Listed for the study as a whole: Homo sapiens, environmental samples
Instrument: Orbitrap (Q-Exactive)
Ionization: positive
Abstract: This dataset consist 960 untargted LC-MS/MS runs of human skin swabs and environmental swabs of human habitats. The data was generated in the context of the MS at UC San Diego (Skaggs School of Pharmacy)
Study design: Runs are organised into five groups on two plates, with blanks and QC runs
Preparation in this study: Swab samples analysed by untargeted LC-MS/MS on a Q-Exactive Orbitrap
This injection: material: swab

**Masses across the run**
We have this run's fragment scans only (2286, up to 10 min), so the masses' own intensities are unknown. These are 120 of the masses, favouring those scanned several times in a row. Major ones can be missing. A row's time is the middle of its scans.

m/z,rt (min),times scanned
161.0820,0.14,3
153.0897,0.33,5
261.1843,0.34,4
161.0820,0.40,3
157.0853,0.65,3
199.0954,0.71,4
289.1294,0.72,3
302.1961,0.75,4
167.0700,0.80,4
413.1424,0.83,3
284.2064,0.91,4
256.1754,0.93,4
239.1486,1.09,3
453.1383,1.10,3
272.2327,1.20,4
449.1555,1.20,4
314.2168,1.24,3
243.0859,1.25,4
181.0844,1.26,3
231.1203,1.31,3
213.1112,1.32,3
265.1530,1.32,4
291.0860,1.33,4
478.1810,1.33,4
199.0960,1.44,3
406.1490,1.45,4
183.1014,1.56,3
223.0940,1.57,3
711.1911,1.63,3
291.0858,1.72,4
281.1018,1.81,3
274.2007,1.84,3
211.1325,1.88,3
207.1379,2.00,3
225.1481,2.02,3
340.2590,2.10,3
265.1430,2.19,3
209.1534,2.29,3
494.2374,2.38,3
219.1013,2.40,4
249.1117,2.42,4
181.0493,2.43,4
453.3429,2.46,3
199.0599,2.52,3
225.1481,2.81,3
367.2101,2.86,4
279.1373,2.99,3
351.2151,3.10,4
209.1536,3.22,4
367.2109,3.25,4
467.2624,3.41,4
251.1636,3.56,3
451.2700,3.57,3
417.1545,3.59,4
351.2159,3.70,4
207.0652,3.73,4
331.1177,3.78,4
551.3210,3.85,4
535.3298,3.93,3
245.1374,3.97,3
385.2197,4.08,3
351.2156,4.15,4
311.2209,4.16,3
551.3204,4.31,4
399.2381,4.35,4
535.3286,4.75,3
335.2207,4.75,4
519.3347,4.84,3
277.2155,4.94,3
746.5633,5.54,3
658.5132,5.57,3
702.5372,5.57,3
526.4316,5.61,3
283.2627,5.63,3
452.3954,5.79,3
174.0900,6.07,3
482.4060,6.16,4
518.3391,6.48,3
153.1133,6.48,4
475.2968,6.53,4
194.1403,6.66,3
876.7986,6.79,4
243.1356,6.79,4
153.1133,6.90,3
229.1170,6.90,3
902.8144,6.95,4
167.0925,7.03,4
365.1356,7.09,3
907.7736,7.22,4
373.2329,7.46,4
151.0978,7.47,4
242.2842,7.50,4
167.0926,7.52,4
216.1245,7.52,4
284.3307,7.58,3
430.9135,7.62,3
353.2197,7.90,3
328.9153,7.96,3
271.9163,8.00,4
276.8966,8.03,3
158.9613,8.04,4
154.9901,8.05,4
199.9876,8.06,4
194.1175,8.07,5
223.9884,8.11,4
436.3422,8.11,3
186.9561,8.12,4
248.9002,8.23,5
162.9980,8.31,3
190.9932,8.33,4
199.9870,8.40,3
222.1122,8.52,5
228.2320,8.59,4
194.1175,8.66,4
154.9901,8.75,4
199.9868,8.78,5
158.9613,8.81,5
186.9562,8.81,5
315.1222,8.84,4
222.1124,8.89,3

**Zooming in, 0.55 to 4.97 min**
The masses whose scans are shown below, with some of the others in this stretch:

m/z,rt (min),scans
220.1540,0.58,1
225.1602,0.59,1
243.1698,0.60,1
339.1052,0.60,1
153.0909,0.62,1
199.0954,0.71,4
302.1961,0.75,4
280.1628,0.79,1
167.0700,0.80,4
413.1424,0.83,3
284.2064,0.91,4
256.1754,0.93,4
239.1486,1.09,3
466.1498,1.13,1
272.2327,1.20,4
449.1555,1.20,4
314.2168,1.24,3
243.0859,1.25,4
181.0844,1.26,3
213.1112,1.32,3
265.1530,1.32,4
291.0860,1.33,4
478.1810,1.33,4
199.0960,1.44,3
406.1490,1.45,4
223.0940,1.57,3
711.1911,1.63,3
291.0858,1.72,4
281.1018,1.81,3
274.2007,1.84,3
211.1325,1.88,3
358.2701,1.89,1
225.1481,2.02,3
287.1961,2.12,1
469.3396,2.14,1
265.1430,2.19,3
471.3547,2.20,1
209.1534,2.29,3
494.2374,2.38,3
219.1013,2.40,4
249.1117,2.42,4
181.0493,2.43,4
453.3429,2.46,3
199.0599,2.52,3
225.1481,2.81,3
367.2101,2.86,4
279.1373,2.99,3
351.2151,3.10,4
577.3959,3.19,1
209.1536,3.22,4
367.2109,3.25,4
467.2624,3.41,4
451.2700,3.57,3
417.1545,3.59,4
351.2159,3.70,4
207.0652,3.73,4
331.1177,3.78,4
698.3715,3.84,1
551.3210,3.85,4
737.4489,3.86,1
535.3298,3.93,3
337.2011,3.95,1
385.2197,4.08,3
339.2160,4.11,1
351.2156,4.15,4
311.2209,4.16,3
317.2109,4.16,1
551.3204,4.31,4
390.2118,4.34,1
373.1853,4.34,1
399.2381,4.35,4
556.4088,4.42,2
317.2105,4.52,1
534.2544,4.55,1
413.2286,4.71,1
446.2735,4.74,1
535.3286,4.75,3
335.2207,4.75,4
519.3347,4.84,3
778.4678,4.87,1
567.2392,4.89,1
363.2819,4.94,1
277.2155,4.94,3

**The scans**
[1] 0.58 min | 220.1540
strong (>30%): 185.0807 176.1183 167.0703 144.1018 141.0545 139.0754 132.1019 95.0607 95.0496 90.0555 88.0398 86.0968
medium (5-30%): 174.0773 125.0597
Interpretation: Ion formula probably C10H22NO4+. This scan alone may not settle the call.

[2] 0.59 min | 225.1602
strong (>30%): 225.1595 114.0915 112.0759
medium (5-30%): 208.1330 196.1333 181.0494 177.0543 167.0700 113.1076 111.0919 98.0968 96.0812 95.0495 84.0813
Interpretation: Ion formula probably C12H21N2O2+.
Peak formulas, by exact mass:
225.1595 = C12H21N2O2+ precursor
208.1330 = C12H18NO2+
196.1333 = C11H18NO2+
114.0915 = C6H12NO+
113.1076 = C6H13N2+
112.0759 = C6H10NO+
111.0919 = C6H11N2+
98.0968 = C6H12N+
96.0812 = C6H10N+
95.0495 = C6H7O+
84.0813 = C5H10N+

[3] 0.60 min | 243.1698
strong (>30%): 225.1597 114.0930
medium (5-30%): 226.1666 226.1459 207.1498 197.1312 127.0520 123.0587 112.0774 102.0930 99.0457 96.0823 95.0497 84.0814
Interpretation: Neutral losses: H2O to 225.1597, 2 H2O to 207.1498. Low-mass fragments fit 95.0497 C6H7O+, 84.0814 C5H10N+.

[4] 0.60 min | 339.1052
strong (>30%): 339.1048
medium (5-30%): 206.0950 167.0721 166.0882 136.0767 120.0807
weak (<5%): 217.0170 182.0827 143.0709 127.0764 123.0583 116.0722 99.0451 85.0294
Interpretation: Low-mass fragments fit 143.0709 C7H11O3+, 120.0807 C8H10N+.

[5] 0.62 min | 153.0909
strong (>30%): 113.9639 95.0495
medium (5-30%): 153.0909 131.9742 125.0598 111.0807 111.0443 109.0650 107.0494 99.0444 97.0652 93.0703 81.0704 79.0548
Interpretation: Ion C9H13O2+, likely [M+H]+ of C9H12O2; structure open.
Peak formulas, by exact mass:
153.0909 = C9H13O2+ precursor
125.0598 = C7H9O2+
111.0807 = C7H11O+
111.0443 = C6H7O2+
109.0650 = C7H9O+
107.0494 = C7H7O+
99.0444 = C5H7O2+
97.0652 = C6H9O+
95.0495 = C6H7O+
93.0703 = C7H9+
81.0704 = C6H9+
79.0548 = C6H7+

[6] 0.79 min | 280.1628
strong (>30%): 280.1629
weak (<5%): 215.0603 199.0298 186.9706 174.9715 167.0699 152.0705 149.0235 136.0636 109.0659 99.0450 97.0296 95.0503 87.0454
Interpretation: Ion formula C12H23N3NaO3+; adduct and structure open. Another ion of the same compound would help confirm this.

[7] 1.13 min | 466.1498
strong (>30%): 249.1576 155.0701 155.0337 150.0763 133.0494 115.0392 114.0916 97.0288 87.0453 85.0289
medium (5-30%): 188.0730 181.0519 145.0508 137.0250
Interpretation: Low-mass fragments fit 145.0508 C7H5N4+, 115.0392 C5H7O3+, 114.0916 C6H12NO+, 97.0288 C5H5O2+, 85.0289 C4H5O2+.

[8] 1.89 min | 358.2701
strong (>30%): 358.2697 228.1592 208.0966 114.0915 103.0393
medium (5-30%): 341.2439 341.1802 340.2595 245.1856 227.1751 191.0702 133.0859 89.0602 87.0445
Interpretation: [M+H]+ of C18H35N3O4; best candidate, uncertain: 6-[6-(6-aminohexanoylamino)hexanoylamino]hexanoic acid, NCCCCCC(=O)NCCCCCC(=O)NCCCCCC(=O)O.
Possible structures for C18H35N3O4 [M+H]+ (probability):
6-[6-(6-aminohexanoylamino)hexanoylamino]hexanoic acid, NCCCCCC(=O)NCCCCCC(=O)NCCCCCC(=O)O (63%)
other (37%)
Peak formulas, by exact mass:
358.2697 = C18H36N3O4+ precursor
341.2439 = C18H33N2O4+
340.2595 = C18H34N3O3+
245.1856 = C12H25N2O3+
228.1592 = C12H22NO3+
227.1751 = C12H23N2O2+
191.0702 = C11H11O3+
114.0915 = C6H12NO+
103.0393 = C4H7O3+
87.0445 = C4H7O2+

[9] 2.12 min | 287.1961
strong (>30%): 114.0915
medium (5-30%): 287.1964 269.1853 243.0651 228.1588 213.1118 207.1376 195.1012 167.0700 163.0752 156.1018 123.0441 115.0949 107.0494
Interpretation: Ion formula probably C14H27N2O4+.
Peak formulas, by exact mass:
287.1964 = C14H27N2O4+ precursor
269.1853 = C14H25N2O3+
228.1588 = C12H22NO3+
213.1118 = C11H17O4+
207.1376 = C13H19O2+
195.1012 = C11H15O3+
156.1018 = C8H14NO2+
123.0441 = C7H7O2+
114.0915 = C6H12NO+
107.0494 = C7H7O+

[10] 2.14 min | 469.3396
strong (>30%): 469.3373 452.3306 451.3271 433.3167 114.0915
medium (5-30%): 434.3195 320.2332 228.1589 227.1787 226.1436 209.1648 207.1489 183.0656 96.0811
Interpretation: Ion C24H45N4O5+, likely [M+H]+ of C24H44N4O5; structure open.
Possible structures for C24H44N4O5 [M+H]+ (probability):
O=C1CCCCCNC(=O)CCCCCNC(=O)CCCC(O)CNC(=O)CCCCCN1 (in silico) (11%)
O=C1CCCCCNC(=O)CCCCCNC(=O)CCC(O)CCNC(=O)CCCCCN1 (in silico) (3%)
other (86%)
Peak formulas, by exact mass:
469.3373 = C24H45N4O5+ precursor
451.3271 = C24H43N4O4+
433.3167 = C24H41N4O3+
320.2332 = C18H30N3O2+
228.1589 = C12H22NO3+
227.1787 = C17H23+
226.1436 = C12H20NO3+
209.1648 = C12H21N2O+
207.1489 = C12H19N2O+
114.0915 = C6H12NO+
96.0811 = C6H10N+

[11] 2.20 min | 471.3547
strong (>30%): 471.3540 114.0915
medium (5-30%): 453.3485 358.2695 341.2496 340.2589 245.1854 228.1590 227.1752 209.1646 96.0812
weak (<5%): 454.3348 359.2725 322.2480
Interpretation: Likely NCCCCCC(=O)NCCCCCC(=O)NCCCCCC(=O)NCCCCCC(=O)O (C24H46N4O5, [M+H]+). Class: Fatty Acyls.
Possible structures for C24H46N4O5 [M+H]+ (probability):
NCCCCCC(=O)NCCCCCC(=O)NCCCCCC(=O)NCCCCCC(=O)O (76%)
other (24%)
Peak formulas, by exact mass:
471.3540 = C24H47N4O5+ precursor
358.2695 = C18H36N3O4+ (*NCCCCCC(=O)NCCCCCC(=O)NCCCCCC(=O)O)
340.2589 = C18H34N3O3+ (*C(=O)CCCCCNC(=O)CCCCCNC(=O)CCCCCN)
322.2480 = C18H32N3O2+
245.1854 = C12H25N2O3+ (*NCCCCCC(=O)NCCCCCC(=O)O)
228.1590 = C12H22NO3+ (*CCCCCC(=O)NCCCCCC(=O)O)
227.1752 = C12H23N2O2+ (*C(=O)CCCCCNC(=O)CCCCCN)
209.1646 = C12H21N2O+
114.0915 = C6H12NO+ (*C(=O)CCCCCN)
96.0812 = C6H10N+

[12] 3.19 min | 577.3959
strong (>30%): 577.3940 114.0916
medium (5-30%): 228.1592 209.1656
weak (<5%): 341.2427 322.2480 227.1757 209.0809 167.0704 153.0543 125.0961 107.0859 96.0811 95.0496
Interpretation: Low-mass fragments fit 114.0916 C6H12NO+, 107.0859 C8H11+, 96.0811 C6H10N+, 95.0496 C6H7O+. Ranked ion formulas (unconfirmed): C31H53N4O6+ 0.09.

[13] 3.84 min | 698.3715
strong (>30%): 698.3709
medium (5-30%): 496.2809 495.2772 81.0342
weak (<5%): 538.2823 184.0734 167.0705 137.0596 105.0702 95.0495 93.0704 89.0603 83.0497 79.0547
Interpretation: Low-mass fragments fit 105.0702 C8H9+, 95.0495 C6H7O+, 93.0704 C7H9+, 89.0603 C4H9O2+, 83.0497 C5H7O+, 81.0342 C5H5O+, 79.0547 C6H7+. Ranked ion formulas (unconfirmed): C33H57NNaO13+ 0.17.

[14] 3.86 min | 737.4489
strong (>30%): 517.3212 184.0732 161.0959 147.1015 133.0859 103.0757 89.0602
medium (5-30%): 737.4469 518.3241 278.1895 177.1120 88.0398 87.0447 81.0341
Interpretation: Low-mass fragments fit 147.1015 C7H15O3+, 133.0859 C6H13O3+, 103.0757 C5H11O2+, 89.0602 C4H9O2+, 88.0398 C3H6NO2+, 87.0447 C4H7O2+, 81.0341 C5H5O+.

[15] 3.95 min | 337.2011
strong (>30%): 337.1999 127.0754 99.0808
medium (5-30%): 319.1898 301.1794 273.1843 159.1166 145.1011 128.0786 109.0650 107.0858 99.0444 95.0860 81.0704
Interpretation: Ion formula probably C19H29O5+.
Peak formulas, by exact mass:
337.1999 = C19H29O5+ precursor
319.1898 = C19H27O4+
301.1794 = C19H25O3+
273.1843 = C18H25O2+
159.1166 = C12H15+
145.1011 = C11H13+
127.0754 = C7H11O2+
109.0650 = C7H9O+
107.0858 = C8H11+
99.0808 = C6H11O+
99.0444 = C5H7O2+
95.0860 = C7H11+
81.0704 = C6H9+

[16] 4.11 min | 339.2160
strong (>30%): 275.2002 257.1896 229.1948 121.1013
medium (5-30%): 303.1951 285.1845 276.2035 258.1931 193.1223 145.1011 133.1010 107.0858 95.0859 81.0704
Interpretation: Ion C19H31O5+, likely [M+H]+ of C19H30O5; structure open.
Peak formulas, by exact mass:
303.1951 = C19H27O3+
285.1845 = C19H25O2+
275.2002 = C18H27O2+
257.1896 = C18H25O+
229.1948 = C17H25+
193.1223 = C12H17O2+
145.1011 = C11H13+
133.1010 = C10H13+
107.0858 = C8H11+
95.0859 = C7H11+
81.0704 = C6H9+

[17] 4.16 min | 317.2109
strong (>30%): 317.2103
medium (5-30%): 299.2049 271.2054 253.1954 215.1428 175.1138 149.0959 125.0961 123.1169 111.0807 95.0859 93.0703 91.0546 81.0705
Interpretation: Ion formula C20H29O3+; adduct and structure open. Class: Prenol lipids.
Peak formulas, by exact mass:
317.2103 = C20H29O3+ precursor
271.2054 = C19H27O+
253.1954 = C19H25+
215.1428 = C15H19O+
149.0959 = C10H13O+
123.1169 = C9H15+
111.0807 = C7H11O+
95.0859 = C7H11+
93.0703 = C7H9+
91.0546 = C7H7+
81.0705 = C6H9+

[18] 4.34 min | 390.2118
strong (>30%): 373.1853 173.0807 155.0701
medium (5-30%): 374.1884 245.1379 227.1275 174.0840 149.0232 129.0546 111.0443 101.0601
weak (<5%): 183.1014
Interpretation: Ion C18H32NO8+, likely [M+NH4]+ of C18H28O8; structure open. Class: Carboxylic acids and derivatives.
Possible structures for C18H28O8 [M+NH4]+ (probability):
O=C1CCCCC(=O)OCCOC(=O)CCCCC(=O)OCCCCO1 (in silico) (11%)
other (89%)
Peak formulas, by exact mass:
373.1853 = C18H29O8+
245.1379 = C12H21O5+
227.1275 = C12H19O4+
183.1014 = C10H15O3+
173.0807 = C8H13O4+
155.0701 = C8H11O3+
149.0232 = C8H5O3+
129.0546 = C6H9O3+
111.0443 = C6H7O2+
101.0601 = C5H9O2+

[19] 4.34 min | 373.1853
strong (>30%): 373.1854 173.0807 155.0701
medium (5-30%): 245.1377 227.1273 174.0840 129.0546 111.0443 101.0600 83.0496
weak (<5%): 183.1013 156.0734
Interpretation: Appears at about the same time as scan 18, and the two masses fit one molecule, C18H28O8, as [M+NH4]+ there and [M+H]+ here. The ion is then C18H29O8+.
Peak formulas, by exact mass:
373.1854 = C18H29O8+ precursor
245.1377 = C12H21O5+
227.1273 = C12H19O4+
183.1013 = C10H15O3+
173.0807 = C8H13O4+
155.0701 = C8H11O3+
129.0546 = C6H9O3+
111.0443 = C6H7O2+
101.0600 = C5H9O2+
83.0496 = C5H7O+

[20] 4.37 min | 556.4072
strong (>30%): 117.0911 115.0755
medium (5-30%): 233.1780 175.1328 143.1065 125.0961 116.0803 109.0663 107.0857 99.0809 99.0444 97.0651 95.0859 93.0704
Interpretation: Ion C27H58NO10+, likely [M+NH4]+ of C27H54O10; structure open.
Peak formulas, by exact mass:
175.1328 = C9H19O3+
143.1065 = C8H15O2+
117.0911 = C6H13O2+
115.0755 = C6H11O2+
107.0857 = C8H11+
99.0809 = C6H11O+
99.0444 = C5H7O2+
97.0651 = C6H9O+
95.0859 = C7H11+
93.0704 = C7H9+

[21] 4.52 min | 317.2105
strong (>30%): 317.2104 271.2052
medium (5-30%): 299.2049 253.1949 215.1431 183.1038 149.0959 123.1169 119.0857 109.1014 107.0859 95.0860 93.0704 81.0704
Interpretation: Ion formula C20H29O3+; adduct and structure open. Class: Prenol lipids.
Peak formulas, by exact mass:
317.2104 = C20H29O3+ precursor
271.2052 = C19H27O+
253.1949 = C19H25+
215.1431 = C15H19O+
149.0959 = C10H13O+
123.1169 = C9H15+
119.0857 = C9H11+
109.1014 = C8H13+
107.0859 = C8H11+
95.0860 = C7H11+
93.0704 = C7H9+
81.0704 = C6H9+

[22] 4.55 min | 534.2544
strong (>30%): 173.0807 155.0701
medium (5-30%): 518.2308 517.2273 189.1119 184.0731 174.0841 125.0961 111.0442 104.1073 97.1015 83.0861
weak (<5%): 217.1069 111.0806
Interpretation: Ion formula C24H40NO12+; adduct and structure open.
Peak formulas, by exact mass:
517.2273 = C24H37O12+
217.1069 = C10H17O5+
189.1119 = C9H17O4+
173.0807 = C8H13O4+
155.0701 = C8H11O3+
111.0806 = C7H11O+
111.0442 = C6H7O2+
97.1015 = C7H13+
83.0861 = C6H11+

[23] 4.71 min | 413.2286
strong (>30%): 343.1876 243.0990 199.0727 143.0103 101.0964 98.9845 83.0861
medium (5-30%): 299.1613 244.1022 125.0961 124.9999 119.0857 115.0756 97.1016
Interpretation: Ion C18H38O8P+, likely [M+H]+ of C18H37O8P; structure open. Class: Organic phosphoric acids and derivatives.
Peak formulas, by exact mass:
343.1876 = C14H32O7P+
299.1613 = C12H28O6P+
243.0990 = C8H20O6P+
199.0727 = C6H16O5P+
143.0103 = C2H8O5P+
124.9999 = C2H6O4P+
119.0857 = C9H11+
115.0756 = C6H11O2+
101.0964 = C6H13O+
98.9845 = H4O4P+
97.1016 = C7H13+
83.0861 = C6H11+

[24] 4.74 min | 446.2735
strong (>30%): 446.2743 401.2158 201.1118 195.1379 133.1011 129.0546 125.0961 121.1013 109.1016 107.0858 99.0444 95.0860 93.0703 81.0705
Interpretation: Ion formula C22H40NO8+; adduct and structure open.
Peak formulas, by exact mass:
446.2743 = C22H40NO8+ precursor
401.2158 = C20H33O8+
201.1118 = C10H17O4+
195.1379 = C12H19O2+
133.1011 = C10H13+
129.0546 = C6H9O3+
109.1016 = C8H13+
107.0858 = C8H11+
99.0444 = C5H7O2+
95.0860 = C7H11+
93.0703 = C7H9+
81.0705 = C6H9+

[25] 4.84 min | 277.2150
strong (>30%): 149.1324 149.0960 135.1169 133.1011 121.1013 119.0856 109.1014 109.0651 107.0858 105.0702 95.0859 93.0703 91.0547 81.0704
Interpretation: Level 3: C18H30O3 | [M+H-H2O]+ | FA 18:3;O or isomer. (fatty acid).
Peak formulas, by exact mass:
149.1324 = C11H17+
135.1169 = C10H15+
133.1011 = C10H13+
119.0856 = C9H11+
109.1014 = C8H13+
109.0651 = C7H9O+
107.0858 = C8H11+
105.0702 = C8H9+
95.0859 = C7H11+
93.0703 = C7H9+
91.0547 = C7H7+
81.0704 = C6H9+

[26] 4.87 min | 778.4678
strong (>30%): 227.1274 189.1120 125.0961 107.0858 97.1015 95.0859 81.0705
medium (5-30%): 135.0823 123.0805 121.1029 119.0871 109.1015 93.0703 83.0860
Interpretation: Low-mass fragments fit 109.1015 C8H13+, 107.0858 C8H11+, 97.1015 C7H13+, 95.0859 C7H11+, 93.0703 C7H9+, 83.0860 C6H11+, 81.0705 C6H9+.

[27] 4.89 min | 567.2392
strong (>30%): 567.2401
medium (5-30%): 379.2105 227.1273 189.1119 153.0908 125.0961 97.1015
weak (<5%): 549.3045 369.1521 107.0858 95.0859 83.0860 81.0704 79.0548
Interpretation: Ion C26H40NaO12+, likely [M+Na]+ of C26H40O12; structure open.
Peak formulas, by exact mass:
567.2401 = C26H40NaO12+ precursor
369.1521 = C16H26NaO8+
227.1273 = C12H19O4+
189.1119 = C9H17O4+
153.0908 = C9H13O2+
107.0858 = C8H11+
97.1015 = C7H13+
95.0859 = C7H11+
83.0860 = C6H11+
81.0704 = C6H9+
79.0548 = C6H7+

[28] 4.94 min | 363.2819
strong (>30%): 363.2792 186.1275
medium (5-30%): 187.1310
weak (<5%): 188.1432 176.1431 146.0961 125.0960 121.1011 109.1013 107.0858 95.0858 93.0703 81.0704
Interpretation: Ion C25H35N2+, likely [M+H]+ of C25H34N2; structure open.
Peak formulas, by exact mass:
363.2792 = C25H35N2+ precursor
188.1432 = C13H18N+
186.1275 = C13H16N+
176.1431 = C12H18N+
146.0961 = C10H12N+
109.1013 = C8H13+
107.0858 = C8H11+
95.0858 = C7H11+
93.0703 = C7H9+
81.0704 = C6H9+

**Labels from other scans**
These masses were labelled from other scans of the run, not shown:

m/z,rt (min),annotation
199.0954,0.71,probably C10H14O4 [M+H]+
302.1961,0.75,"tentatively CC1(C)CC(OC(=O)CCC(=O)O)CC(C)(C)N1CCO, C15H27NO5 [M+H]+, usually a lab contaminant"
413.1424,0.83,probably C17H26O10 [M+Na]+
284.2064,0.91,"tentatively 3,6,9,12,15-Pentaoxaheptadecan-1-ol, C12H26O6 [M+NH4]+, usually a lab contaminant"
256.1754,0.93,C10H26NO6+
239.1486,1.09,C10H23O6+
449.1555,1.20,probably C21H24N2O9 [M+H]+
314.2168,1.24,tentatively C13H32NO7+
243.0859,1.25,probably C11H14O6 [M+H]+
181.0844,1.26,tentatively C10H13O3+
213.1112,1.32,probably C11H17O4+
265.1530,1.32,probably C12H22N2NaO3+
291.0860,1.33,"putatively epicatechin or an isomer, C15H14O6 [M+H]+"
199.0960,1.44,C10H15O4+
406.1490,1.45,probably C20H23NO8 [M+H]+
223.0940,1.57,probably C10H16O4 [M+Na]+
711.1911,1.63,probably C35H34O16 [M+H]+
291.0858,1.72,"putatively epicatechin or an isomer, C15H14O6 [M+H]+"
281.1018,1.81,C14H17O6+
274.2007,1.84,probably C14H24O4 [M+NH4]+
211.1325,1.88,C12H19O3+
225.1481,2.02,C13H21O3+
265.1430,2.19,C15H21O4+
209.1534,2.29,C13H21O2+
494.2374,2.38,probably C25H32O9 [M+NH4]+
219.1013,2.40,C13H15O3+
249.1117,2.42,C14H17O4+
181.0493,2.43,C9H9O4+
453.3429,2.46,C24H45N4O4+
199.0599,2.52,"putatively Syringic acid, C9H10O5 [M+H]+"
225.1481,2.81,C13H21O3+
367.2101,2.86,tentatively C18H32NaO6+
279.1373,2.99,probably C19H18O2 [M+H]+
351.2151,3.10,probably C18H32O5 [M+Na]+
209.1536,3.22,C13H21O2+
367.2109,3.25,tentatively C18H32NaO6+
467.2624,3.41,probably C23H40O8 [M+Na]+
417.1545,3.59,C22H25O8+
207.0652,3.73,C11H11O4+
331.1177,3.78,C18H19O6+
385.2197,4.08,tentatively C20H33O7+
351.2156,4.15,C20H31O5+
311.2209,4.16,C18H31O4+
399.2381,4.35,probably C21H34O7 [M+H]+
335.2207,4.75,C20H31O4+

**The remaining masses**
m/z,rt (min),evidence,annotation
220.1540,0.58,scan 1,tentatively C10H22NO4+
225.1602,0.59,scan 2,tentatively C12H21N2O2+
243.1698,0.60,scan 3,unknown
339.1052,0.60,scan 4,unknown
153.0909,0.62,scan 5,probably C9H12O2 [M+H]+
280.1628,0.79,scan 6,probably C12H23N3NaO3+
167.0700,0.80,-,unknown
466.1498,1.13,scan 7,unknown
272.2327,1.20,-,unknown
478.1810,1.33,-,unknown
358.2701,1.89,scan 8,"tentatively 6-[6-(6-aminohexanoylamino)hexanoylamino]hexanoic acid, C18H35N3O4 [M+H]+, usually a lab contaminant"
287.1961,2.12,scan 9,tentatively C14H27N2O4+
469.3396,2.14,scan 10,probably C24H44N4O5 [M+H]+
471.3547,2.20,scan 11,"likely NCCCCCC(=O)NCCCCCC(=O)NCCCCCC(=O)NCCCCCC(=O)O, C24H46N4O5 [M+H]+, usually a lab contaminant"
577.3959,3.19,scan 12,unknown
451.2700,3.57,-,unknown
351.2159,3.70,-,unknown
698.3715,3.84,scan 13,unknown
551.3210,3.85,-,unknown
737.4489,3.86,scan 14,unknown
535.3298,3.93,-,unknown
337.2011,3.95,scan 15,tentatively C19H29O5+
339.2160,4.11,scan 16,probably C19H30O5 [M+H]+
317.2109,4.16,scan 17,C20H29O3+
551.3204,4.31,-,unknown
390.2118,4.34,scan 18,probably C18H28O8 [M+NH4]+
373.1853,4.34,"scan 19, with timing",probably [M+H]+ of the molecule that gives 390.2118 (C18H28O8)
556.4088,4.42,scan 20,probably C27H54O10 [M+NH4]+
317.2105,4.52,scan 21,C20H29O3+
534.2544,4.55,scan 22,C24H40NO12+
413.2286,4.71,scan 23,probably C18H37O8P [M+H]+
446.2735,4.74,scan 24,C22H40NO8+
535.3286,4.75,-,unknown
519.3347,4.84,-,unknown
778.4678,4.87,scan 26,unknown
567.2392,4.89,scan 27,probably C26H40O12 [M+Na]+
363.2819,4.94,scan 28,probably C25H34N2 [M+H]+
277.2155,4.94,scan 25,"tentatively FA 18:3;O or an isomer, C18H30O3 [M+H-H2O]+"

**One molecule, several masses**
- At 4.34 min, 2 masses probably come from one molecule, C18H28O8: 390.2118 [M+NH4]+ and 373.1853 [M+H]+.